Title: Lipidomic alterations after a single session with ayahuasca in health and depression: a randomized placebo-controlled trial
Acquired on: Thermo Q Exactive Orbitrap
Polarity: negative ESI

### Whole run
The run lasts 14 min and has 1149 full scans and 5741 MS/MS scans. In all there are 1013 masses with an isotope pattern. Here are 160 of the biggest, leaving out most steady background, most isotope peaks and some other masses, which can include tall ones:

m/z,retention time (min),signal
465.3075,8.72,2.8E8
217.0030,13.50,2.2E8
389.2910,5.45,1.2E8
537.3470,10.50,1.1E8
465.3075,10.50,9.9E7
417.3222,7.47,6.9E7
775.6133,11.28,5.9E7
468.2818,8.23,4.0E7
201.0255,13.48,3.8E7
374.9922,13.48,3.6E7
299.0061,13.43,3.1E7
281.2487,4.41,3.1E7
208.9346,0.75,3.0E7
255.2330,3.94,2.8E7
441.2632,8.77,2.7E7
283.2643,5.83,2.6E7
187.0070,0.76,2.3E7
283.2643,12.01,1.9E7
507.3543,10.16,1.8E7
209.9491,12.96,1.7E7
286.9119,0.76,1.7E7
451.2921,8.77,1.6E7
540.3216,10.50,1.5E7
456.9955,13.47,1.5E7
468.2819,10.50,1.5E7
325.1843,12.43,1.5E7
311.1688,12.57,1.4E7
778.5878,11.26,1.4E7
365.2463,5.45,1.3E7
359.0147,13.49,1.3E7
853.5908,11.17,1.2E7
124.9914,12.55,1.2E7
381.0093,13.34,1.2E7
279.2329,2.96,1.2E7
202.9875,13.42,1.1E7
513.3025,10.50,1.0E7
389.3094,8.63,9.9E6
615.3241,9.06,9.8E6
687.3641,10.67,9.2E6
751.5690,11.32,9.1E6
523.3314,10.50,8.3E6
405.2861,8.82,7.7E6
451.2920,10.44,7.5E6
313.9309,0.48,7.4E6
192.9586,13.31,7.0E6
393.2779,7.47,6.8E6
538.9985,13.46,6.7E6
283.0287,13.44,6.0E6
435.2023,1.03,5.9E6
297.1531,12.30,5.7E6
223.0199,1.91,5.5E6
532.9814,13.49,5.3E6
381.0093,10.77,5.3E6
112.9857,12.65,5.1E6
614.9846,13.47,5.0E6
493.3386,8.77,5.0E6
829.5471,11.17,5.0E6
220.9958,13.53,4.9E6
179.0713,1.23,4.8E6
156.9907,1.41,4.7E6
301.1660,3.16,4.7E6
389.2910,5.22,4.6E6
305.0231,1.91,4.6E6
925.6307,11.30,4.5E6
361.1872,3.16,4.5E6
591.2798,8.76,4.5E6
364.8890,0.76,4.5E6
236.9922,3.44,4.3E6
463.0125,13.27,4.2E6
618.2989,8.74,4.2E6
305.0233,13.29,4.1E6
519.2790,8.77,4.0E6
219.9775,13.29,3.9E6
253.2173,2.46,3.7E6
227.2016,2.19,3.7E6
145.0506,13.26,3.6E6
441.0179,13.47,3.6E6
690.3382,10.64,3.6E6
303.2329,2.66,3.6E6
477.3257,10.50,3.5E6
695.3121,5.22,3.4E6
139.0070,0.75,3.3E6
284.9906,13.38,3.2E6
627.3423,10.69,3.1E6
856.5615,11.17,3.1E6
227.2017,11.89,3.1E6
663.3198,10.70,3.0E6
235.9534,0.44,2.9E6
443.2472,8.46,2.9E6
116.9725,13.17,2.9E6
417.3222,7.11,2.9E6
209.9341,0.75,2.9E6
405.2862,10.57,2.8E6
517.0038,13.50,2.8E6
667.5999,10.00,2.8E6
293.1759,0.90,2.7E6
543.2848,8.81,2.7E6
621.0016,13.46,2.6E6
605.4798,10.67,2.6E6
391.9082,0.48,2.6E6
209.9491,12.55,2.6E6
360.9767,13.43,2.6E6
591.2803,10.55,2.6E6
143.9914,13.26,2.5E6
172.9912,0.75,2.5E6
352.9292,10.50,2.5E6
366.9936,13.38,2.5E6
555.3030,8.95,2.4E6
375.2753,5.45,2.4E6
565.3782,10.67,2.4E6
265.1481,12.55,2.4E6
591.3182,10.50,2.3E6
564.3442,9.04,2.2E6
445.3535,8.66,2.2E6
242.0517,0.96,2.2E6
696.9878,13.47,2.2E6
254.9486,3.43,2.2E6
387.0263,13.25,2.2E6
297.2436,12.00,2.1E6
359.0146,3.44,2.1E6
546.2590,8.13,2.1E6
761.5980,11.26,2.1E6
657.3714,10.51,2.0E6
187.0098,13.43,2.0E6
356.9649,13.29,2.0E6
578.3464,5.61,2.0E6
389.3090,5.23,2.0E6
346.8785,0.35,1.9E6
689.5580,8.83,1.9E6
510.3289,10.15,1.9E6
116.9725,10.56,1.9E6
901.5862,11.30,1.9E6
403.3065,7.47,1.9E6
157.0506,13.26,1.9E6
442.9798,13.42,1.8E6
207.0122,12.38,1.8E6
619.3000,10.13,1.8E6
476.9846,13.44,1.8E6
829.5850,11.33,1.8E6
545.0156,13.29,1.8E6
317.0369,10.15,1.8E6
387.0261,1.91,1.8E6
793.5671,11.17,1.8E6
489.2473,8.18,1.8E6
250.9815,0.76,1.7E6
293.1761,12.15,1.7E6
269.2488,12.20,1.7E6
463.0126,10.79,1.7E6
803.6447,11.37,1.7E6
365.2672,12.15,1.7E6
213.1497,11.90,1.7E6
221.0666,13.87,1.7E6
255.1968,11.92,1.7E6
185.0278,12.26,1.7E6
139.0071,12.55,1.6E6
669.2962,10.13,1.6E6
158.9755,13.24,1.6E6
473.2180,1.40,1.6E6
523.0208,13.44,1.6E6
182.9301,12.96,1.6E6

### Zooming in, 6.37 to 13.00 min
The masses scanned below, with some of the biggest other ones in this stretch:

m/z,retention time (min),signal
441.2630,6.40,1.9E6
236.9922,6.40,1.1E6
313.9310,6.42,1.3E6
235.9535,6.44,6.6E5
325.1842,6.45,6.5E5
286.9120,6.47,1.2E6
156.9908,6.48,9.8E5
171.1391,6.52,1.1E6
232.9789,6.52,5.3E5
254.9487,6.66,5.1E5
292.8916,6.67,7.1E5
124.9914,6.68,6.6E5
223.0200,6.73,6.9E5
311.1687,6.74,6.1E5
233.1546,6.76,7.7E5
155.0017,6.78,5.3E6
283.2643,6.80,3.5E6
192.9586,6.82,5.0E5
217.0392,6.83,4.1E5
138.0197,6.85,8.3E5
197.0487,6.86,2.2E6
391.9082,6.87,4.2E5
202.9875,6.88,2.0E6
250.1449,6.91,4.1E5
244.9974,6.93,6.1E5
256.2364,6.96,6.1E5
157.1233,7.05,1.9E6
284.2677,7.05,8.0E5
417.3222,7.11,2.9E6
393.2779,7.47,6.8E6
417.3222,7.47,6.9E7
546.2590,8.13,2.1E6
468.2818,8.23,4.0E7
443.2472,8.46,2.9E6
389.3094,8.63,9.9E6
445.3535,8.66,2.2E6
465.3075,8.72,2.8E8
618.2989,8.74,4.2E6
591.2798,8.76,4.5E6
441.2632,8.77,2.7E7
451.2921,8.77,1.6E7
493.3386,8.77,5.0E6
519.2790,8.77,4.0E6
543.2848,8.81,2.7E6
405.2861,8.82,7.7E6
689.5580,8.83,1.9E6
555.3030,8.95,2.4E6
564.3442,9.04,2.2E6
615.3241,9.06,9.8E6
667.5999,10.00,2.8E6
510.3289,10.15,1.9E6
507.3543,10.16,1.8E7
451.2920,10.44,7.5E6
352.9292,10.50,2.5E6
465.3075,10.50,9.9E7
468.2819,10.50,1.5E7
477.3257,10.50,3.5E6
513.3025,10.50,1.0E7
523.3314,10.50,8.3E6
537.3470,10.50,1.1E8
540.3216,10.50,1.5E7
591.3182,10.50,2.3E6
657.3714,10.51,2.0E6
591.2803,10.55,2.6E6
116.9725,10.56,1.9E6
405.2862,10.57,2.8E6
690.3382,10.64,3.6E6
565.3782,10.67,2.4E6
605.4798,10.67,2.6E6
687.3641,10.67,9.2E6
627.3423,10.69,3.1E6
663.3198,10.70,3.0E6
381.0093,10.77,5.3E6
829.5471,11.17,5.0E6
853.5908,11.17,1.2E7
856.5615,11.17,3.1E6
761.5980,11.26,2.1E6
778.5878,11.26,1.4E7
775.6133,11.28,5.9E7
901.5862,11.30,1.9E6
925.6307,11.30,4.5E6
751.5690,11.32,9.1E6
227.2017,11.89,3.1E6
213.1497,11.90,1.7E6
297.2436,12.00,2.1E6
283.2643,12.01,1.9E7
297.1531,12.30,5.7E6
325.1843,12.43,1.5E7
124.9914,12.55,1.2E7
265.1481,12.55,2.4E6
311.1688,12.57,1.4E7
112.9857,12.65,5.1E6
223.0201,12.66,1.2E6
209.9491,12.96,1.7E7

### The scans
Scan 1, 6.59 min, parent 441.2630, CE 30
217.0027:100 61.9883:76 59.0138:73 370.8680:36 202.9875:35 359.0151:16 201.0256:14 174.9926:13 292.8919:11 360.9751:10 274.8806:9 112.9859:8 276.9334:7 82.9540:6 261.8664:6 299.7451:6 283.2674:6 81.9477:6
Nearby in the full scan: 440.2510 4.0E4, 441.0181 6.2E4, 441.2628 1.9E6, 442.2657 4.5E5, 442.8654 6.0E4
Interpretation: Low-mass fragments fit 59.0138 C2H3O2-. No formula scored well. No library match.

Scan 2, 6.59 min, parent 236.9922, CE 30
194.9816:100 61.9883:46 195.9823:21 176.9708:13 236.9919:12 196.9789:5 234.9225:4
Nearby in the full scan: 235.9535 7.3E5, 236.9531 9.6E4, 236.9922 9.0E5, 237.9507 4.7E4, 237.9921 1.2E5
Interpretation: Likely inorganic or metal-containing ion.

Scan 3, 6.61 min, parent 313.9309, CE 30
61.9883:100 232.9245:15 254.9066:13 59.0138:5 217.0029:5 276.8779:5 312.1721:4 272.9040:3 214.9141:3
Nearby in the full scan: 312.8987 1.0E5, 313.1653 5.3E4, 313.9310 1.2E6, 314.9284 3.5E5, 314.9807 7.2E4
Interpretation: Reads as salt cluster ion (C2H8NO8SNa3K-).

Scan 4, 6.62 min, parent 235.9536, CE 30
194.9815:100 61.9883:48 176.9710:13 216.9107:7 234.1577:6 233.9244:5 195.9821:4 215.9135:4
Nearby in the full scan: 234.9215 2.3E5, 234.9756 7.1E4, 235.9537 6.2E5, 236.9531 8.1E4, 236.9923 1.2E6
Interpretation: Likely inorganic or metal-containing ion.

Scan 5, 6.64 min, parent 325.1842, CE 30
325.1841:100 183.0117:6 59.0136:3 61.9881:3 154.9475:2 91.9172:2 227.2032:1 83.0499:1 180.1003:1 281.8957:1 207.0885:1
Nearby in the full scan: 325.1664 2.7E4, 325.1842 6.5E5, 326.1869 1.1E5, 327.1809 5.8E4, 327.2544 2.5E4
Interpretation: Tentative composition C18H29O3S-.

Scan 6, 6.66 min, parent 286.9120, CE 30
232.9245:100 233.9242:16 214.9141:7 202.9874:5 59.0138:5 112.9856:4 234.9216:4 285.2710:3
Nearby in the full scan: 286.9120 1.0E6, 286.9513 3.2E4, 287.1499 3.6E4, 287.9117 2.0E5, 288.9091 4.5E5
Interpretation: Likely inorganic or metal-containing ion.

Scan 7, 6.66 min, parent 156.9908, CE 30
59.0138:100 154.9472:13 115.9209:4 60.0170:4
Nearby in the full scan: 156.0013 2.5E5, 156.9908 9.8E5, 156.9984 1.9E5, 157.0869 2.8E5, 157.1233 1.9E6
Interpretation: Losses from the precursor: H3PO4 to 59.0138. Low-mass fragments fit 59.0138 C2H3O2-. No formula scored well. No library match. The spectrum may be mixed.

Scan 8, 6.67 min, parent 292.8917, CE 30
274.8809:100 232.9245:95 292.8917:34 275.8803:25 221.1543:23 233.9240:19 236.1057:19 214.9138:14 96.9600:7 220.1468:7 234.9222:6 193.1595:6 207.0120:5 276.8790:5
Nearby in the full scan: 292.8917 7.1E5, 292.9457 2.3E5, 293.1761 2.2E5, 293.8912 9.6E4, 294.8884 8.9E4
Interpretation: Likely inorganic or metal-containing ion.

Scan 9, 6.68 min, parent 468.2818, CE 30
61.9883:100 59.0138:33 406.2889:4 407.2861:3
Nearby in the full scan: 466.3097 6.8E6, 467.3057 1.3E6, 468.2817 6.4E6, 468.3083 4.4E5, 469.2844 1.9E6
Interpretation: Low-mass fragments fit 59.0138 C2H3O2-. Formula candidates: C21H42NO10-, score 0.80. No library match.

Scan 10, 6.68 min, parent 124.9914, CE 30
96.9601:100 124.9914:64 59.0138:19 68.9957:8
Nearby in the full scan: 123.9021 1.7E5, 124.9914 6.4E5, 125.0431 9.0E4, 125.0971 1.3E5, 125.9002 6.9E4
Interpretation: Likely Ethyl sulfate, CCOS(=O)(=O)O (C2H6O4S, [M-H]-). Class: Organic sulfuric acids and derivatives.
Candidates for C2H6O4S [M-H]-, with the chance of each:
- Ethyl sulfate, CCOS(=O)(=O)O: 88%
- none of these: 12%
Peak formulas, by exact mass:
- m/z 124.9914 C2H5O4S- precursor
- m/z 96.9601 HO4S- hydrogen sulfate
- m/z 59.0138 C2H3O2- (loss of H2O2S)

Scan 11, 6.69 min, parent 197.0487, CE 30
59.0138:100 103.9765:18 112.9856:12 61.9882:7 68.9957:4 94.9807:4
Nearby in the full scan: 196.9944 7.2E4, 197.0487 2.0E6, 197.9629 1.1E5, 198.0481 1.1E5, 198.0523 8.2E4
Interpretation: Low-mass fragments fit 59.0138 C2H3O2-. Formula candidates: C6H13O5S-, score 0.69. The first would be C6H14O5S as [M-H]-. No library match.

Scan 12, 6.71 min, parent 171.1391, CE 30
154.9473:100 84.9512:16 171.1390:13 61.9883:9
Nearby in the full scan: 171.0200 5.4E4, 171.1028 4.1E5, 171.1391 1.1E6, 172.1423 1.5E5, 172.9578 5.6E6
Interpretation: Likely formula C10H20O2 ([M-H]-, ion C10H19O2-). Much of the strong signal is not assigned to this ion.

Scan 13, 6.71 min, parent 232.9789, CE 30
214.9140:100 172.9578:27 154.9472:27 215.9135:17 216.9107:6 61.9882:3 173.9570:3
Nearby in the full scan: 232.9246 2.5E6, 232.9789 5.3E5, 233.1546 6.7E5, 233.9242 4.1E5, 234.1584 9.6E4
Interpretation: Likely inorganic or metal-containing ion. The spectrum may be mixed.

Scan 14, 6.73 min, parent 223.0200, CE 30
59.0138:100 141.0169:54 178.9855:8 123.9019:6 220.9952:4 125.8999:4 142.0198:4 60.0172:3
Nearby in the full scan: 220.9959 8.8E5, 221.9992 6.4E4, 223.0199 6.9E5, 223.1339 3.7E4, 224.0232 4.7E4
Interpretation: Reads as salt cluster ion (C6H9O6Na2-).

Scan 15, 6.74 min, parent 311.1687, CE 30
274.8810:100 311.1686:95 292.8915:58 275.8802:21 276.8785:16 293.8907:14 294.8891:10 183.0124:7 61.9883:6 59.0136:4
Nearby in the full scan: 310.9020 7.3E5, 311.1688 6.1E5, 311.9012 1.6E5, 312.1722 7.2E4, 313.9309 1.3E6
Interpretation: Likely formula C17H28O3S ([M-H]-, ion C17H27O3S-). Much of the strong signal is not assigned to this ion. The spectrum may be mixed.

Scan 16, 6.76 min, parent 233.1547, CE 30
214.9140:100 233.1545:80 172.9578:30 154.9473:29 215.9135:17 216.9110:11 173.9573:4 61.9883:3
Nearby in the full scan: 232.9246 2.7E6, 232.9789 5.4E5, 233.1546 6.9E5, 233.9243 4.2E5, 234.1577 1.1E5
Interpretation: Likely inorganic or metal-containing ion. The spectrum may be mixed.

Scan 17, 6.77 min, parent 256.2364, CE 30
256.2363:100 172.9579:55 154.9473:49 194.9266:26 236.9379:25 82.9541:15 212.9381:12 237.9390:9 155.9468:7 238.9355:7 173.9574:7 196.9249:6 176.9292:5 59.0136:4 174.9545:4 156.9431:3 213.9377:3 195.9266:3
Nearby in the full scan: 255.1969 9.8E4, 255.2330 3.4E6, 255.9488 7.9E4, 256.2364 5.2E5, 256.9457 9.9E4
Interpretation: Ion formula C16H31O2-; adduct and structure open. The selected precursor is its M+1 isotope peak.

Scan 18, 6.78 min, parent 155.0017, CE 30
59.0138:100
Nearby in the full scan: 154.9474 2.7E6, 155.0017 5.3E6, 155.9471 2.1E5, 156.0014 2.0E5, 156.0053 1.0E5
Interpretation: Low-mass fragments fit 59.0138 C2H3O2-. Formula candidates: C3H7O5S-, score 0.83; C5H4N2O2P-, score 0.15. The first would be C3H8O5S as [M-H]-. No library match.

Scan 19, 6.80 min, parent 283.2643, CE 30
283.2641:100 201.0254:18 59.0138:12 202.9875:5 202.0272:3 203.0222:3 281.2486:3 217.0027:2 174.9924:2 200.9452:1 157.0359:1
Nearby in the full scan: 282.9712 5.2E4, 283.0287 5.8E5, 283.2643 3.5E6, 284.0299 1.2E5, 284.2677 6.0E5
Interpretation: Likely formula C18H36O2 ([M-H]-, ion C18H35O2-).

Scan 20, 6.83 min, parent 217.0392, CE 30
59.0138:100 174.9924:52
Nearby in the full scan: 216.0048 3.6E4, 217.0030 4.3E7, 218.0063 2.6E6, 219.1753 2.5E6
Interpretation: Losses from the precursor: C3H6 to 174.9924. Low-mass fragments fit 59.0138 C2H3O2-. Formula candidates: C5H13O7S-, score 0.17. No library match. The spectrum may be mixed.

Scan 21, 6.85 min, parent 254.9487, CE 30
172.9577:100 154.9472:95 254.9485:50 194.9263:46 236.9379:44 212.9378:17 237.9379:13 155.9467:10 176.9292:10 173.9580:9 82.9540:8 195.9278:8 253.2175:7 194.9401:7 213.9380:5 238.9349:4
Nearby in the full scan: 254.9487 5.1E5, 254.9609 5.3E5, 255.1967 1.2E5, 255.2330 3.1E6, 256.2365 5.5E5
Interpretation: Likely inorganic or metal-containing ion. The spectrum may be mixed.

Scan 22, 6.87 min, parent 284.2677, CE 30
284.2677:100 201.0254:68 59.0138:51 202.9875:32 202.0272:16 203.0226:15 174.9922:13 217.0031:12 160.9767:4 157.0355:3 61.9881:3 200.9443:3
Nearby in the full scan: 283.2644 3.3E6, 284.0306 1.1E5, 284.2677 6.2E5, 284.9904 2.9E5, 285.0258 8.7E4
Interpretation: Ion formula C18H35O2-; adduct and structure open. The selected precursor is its M+1 isotope peak.

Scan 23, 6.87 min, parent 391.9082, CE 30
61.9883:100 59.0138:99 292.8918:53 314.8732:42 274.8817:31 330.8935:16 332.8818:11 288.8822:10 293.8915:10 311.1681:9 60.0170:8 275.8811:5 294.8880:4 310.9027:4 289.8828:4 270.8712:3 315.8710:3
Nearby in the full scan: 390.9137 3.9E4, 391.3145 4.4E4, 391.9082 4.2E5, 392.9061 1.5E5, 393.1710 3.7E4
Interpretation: Likely inorganic or metal-containing ion.

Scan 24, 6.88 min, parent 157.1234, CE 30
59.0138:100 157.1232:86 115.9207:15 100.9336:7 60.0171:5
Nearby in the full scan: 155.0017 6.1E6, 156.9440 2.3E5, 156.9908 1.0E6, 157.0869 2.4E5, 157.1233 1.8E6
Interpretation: Tentatively Heptyl acetate, CCCCCCCOC(C)=O (C9H18O2, [M-H]-). Class: Carboxylic acids and derivatives. The spectrum may be mixed.
Candidates for C9H18O2 [M-H]-, with the chance of each:
- Heptyl acetate, CCCCCCCOC(C)=O: 66%
- none of these: 34%
Peak formulas, by exact mass:
- m/z 157.1232 C9H17O2- precursor
- m/z 59.0138 C2H3O2- (loss of C7H14)

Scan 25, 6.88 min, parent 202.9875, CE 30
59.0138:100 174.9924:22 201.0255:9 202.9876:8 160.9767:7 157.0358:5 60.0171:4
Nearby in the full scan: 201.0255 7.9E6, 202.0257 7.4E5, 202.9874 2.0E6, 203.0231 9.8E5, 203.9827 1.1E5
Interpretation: Losses from the precursor: CO to 174.9924. Low-mass fragments fit 59.0138 C2H3O2-. Formula candidates: C3H9O6P2-, score 0.21. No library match.

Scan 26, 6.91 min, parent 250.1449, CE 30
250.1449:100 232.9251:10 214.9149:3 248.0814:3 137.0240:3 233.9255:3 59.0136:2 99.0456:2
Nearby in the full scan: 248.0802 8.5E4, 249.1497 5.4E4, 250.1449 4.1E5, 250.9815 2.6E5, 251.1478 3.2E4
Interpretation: Low-mass fragments fit 99.0456 C5H7O2-, 59.0136 C2H3O2-. No formula scored well. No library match.

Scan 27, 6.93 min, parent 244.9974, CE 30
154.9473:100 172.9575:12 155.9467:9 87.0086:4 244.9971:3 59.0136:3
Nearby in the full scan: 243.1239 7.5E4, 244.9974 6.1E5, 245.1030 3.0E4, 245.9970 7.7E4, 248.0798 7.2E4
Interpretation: Likely inorganic or metal-containing ion.

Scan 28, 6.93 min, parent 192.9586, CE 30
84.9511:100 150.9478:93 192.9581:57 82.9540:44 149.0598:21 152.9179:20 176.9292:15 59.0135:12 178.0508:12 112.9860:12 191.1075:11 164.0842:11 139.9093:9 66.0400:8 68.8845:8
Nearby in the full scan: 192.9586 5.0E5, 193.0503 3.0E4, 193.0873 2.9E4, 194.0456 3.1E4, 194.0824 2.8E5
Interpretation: Likely inorganic or metal-containing ion.

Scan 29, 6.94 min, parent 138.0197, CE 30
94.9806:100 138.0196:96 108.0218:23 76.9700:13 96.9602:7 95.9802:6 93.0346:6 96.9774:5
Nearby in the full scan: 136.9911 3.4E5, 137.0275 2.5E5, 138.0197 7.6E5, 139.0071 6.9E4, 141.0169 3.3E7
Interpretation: Ion formula C6H4NO3-; adduct and structure open.

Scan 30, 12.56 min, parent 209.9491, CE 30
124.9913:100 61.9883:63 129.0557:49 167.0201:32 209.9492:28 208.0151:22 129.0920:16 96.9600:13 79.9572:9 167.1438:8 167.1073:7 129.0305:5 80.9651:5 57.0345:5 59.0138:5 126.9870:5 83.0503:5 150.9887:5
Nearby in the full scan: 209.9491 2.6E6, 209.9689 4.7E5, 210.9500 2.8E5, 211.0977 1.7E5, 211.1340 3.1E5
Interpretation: No formula scored well. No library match.

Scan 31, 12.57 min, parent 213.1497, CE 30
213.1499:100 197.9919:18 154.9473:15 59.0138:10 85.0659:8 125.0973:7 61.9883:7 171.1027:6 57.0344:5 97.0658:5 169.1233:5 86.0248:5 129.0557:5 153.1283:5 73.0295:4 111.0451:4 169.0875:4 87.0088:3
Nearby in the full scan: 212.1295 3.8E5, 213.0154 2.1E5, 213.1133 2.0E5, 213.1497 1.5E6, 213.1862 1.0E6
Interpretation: Tentative composition C12H21O3-. The spectrum may be mixed.
Peak formulas, by exact mass:
- m/z 213.1499 C12H21O3- precursor
- m/z 171.1027 C9H15O3- (loss of C3H6)
- m/z 169.1233 C10H17O2- (loss of C2H4O)
- m/z 169.0875 C9H13O3- (loss of C3H8)
- m/z 153.1283 C10H17O- (loss of C2H4O2)
- m/z 129.0557 C6H9O3- (loss of C6H12)
- m/z 125.0973 C8H13O- (loss of C4H8O2)
- m/z 111.0451 C6H7O2- (loss of C6H14O)
- m/z 97.0658 C6H9O- (loss of C6H12O2)
- m/z 87.0088 C3H3O3- (loss of C9H18)
- m/z 85.0659 C5H9O- (loss of C7H12O2)
- m/z 73.0295 C3H5O2- (loss of C9H16O)
- m/z 59.0138 C2H3O2- (loss of C10H18O)
- m/z 57.0344 C3H5O- (loss of C9H16O2)

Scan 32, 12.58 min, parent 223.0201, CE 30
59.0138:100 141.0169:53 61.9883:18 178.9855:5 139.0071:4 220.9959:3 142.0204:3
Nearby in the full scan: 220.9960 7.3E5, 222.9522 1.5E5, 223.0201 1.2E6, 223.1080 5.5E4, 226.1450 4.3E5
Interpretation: Reads as salt cluster ion (C6H9O6Na2-).

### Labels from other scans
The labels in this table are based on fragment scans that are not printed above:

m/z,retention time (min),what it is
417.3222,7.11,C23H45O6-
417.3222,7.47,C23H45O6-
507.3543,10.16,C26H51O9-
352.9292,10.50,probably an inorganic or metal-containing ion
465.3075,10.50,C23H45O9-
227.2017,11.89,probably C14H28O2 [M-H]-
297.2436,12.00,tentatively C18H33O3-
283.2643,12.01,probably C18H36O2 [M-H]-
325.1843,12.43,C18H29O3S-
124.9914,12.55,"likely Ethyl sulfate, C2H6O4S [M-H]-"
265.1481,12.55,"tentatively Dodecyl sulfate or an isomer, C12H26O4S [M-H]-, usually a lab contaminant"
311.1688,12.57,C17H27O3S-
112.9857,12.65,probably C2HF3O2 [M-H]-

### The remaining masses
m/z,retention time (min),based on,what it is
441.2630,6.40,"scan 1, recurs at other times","unknown (perhaps background, or a peak's tail)"
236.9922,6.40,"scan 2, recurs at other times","probably an inorganic or metal-containing ion (perhaps background, or a peak's tail)"
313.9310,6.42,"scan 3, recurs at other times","probably a salt cluster ion (perhaps background, or a peak's tail)"
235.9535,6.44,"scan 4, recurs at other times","probably an inorganic or metal-containing ion (perhaps background, or a peak's tail)"
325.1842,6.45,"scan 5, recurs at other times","tentatively C18H29O3S- (perhaps background, or a peak's tail)"
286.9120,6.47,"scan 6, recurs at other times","probably an inorganic or metal-containing ion (perhaps background, or a peak's tail)"
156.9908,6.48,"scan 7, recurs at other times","unknown (perhaps background, or a peak's tail)"
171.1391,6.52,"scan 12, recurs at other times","probably C10H20O2 [M-H]- (the spectrum may be mixed) (perhaps background, or a peak's tail)"
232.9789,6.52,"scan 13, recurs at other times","probably an inorganic or metal-containing ion (perhaps background, or a peak's tail)"
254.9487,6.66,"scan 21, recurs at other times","probably an inorganic or metal-containing ion (perhaps background, or a peak's tail)"
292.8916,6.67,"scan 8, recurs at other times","probably an inorganic or metal-containing ion (perhaps background, or a peak's tail)"
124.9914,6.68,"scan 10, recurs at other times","likely Ethyl sulfate, C2H6O4S [M-H]- (perhaps background, or a peak's tail)"
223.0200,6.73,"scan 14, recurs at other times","probably a salt cluster ion (perhaps background, or a peak's tail)"
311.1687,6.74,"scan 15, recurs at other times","probably C17H28O3S [M-H]- (the spectrum may be mixed) (perhaps background, or a peak's tail)"
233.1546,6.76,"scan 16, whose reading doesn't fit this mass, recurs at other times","unknown (perhaps background, or a peak's tail)"
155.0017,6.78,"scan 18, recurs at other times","unknown (perhaps background, or a peak's tail)"
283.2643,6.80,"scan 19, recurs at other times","probably C18H36O2 [M-H]- (perhaps background, or a peak's tail)"
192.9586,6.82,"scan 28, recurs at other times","probably an inorganic or metal-containing ion (perhaps background, or a peak's tail)"
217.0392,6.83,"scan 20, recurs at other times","unknown (perhaps background, or a peak's tail)"
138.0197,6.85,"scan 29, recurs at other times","probably C6H4NO3- (perhaps background, or a peak's tail)"
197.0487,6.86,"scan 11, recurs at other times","unknown (perhaps background, or a peak's tail)"
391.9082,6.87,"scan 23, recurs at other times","probably an inorganic or metal-containing ion (perhaps background, or a peak's tail)"
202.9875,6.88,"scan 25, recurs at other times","unknown (perhaps background, or a peak's tail)"
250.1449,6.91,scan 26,unknown
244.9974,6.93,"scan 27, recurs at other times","probably an inorganic or metal-containing ion (perhaps background, or a peak's tail)"
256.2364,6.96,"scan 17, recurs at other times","perhaps an isotope peak of C16H31O2- (perhaps background, or a peak's tail)"
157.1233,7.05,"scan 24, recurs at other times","tentatively Heptyl acetate, C9H18O2 [M-H]- (the spectrum may be mixed) (perhaps background, or a peak's tail)"
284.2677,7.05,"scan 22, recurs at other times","perhaps an isotope peak of C18H35O2- (perhaps background, or a peak's tail)"
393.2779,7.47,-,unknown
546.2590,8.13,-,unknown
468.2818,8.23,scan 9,unknown
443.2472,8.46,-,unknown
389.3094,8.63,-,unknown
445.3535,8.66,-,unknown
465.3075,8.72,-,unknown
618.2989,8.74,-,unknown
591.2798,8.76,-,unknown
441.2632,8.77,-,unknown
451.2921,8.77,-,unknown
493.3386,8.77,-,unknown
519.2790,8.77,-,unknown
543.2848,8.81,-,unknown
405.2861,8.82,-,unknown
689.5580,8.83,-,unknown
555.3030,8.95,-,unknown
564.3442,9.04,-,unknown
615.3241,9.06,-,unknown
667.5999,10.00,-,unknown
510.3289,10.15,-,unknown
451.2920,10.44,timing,probably [M+HCOO]- of the molecule that gives 465.3075 (C21H42O7)
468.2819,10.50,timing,probably [M+NO3]- of the molecule that gives 465.3075 (C21H42O7)
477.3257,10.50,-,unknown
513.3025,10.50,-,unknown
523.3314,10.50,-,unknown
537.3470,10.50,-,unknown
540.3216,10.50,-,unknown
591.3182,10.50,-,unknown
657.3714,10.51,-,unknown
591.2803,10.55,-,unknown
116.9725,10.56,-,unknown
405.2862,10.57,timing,probably [M-H]- of the molecule that gives 465.3075 (C21H42O7)
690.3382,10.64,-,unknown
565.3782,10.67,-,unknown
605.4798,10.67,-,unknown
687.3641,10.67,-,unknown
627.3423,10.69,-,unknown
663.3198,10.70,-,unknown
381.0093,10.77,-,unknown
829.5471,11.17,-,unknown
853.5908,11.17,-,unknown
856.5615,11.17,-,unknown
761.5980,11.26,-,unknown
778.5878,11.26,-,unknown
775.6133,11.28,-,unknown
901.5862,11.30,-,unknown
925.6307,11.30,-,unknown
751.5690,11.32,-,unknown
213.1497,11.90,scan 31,tentatively C12H21O3- (the spectrum may be mixed)
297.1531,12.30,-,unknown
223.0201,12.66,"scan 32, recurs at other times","probably a salt cluster ion (perhaps background, or a peak's tail)"
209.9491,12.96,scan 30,unknown

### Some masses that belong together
- At 10.50 min, 4 masses probably come from one molecule, C21H42O7: 465.3075 [M+CH3COO]-, 405.2862 [M-H]-, 451.2920 [M+HCOO]- and 468.2819 [M+NO3]-.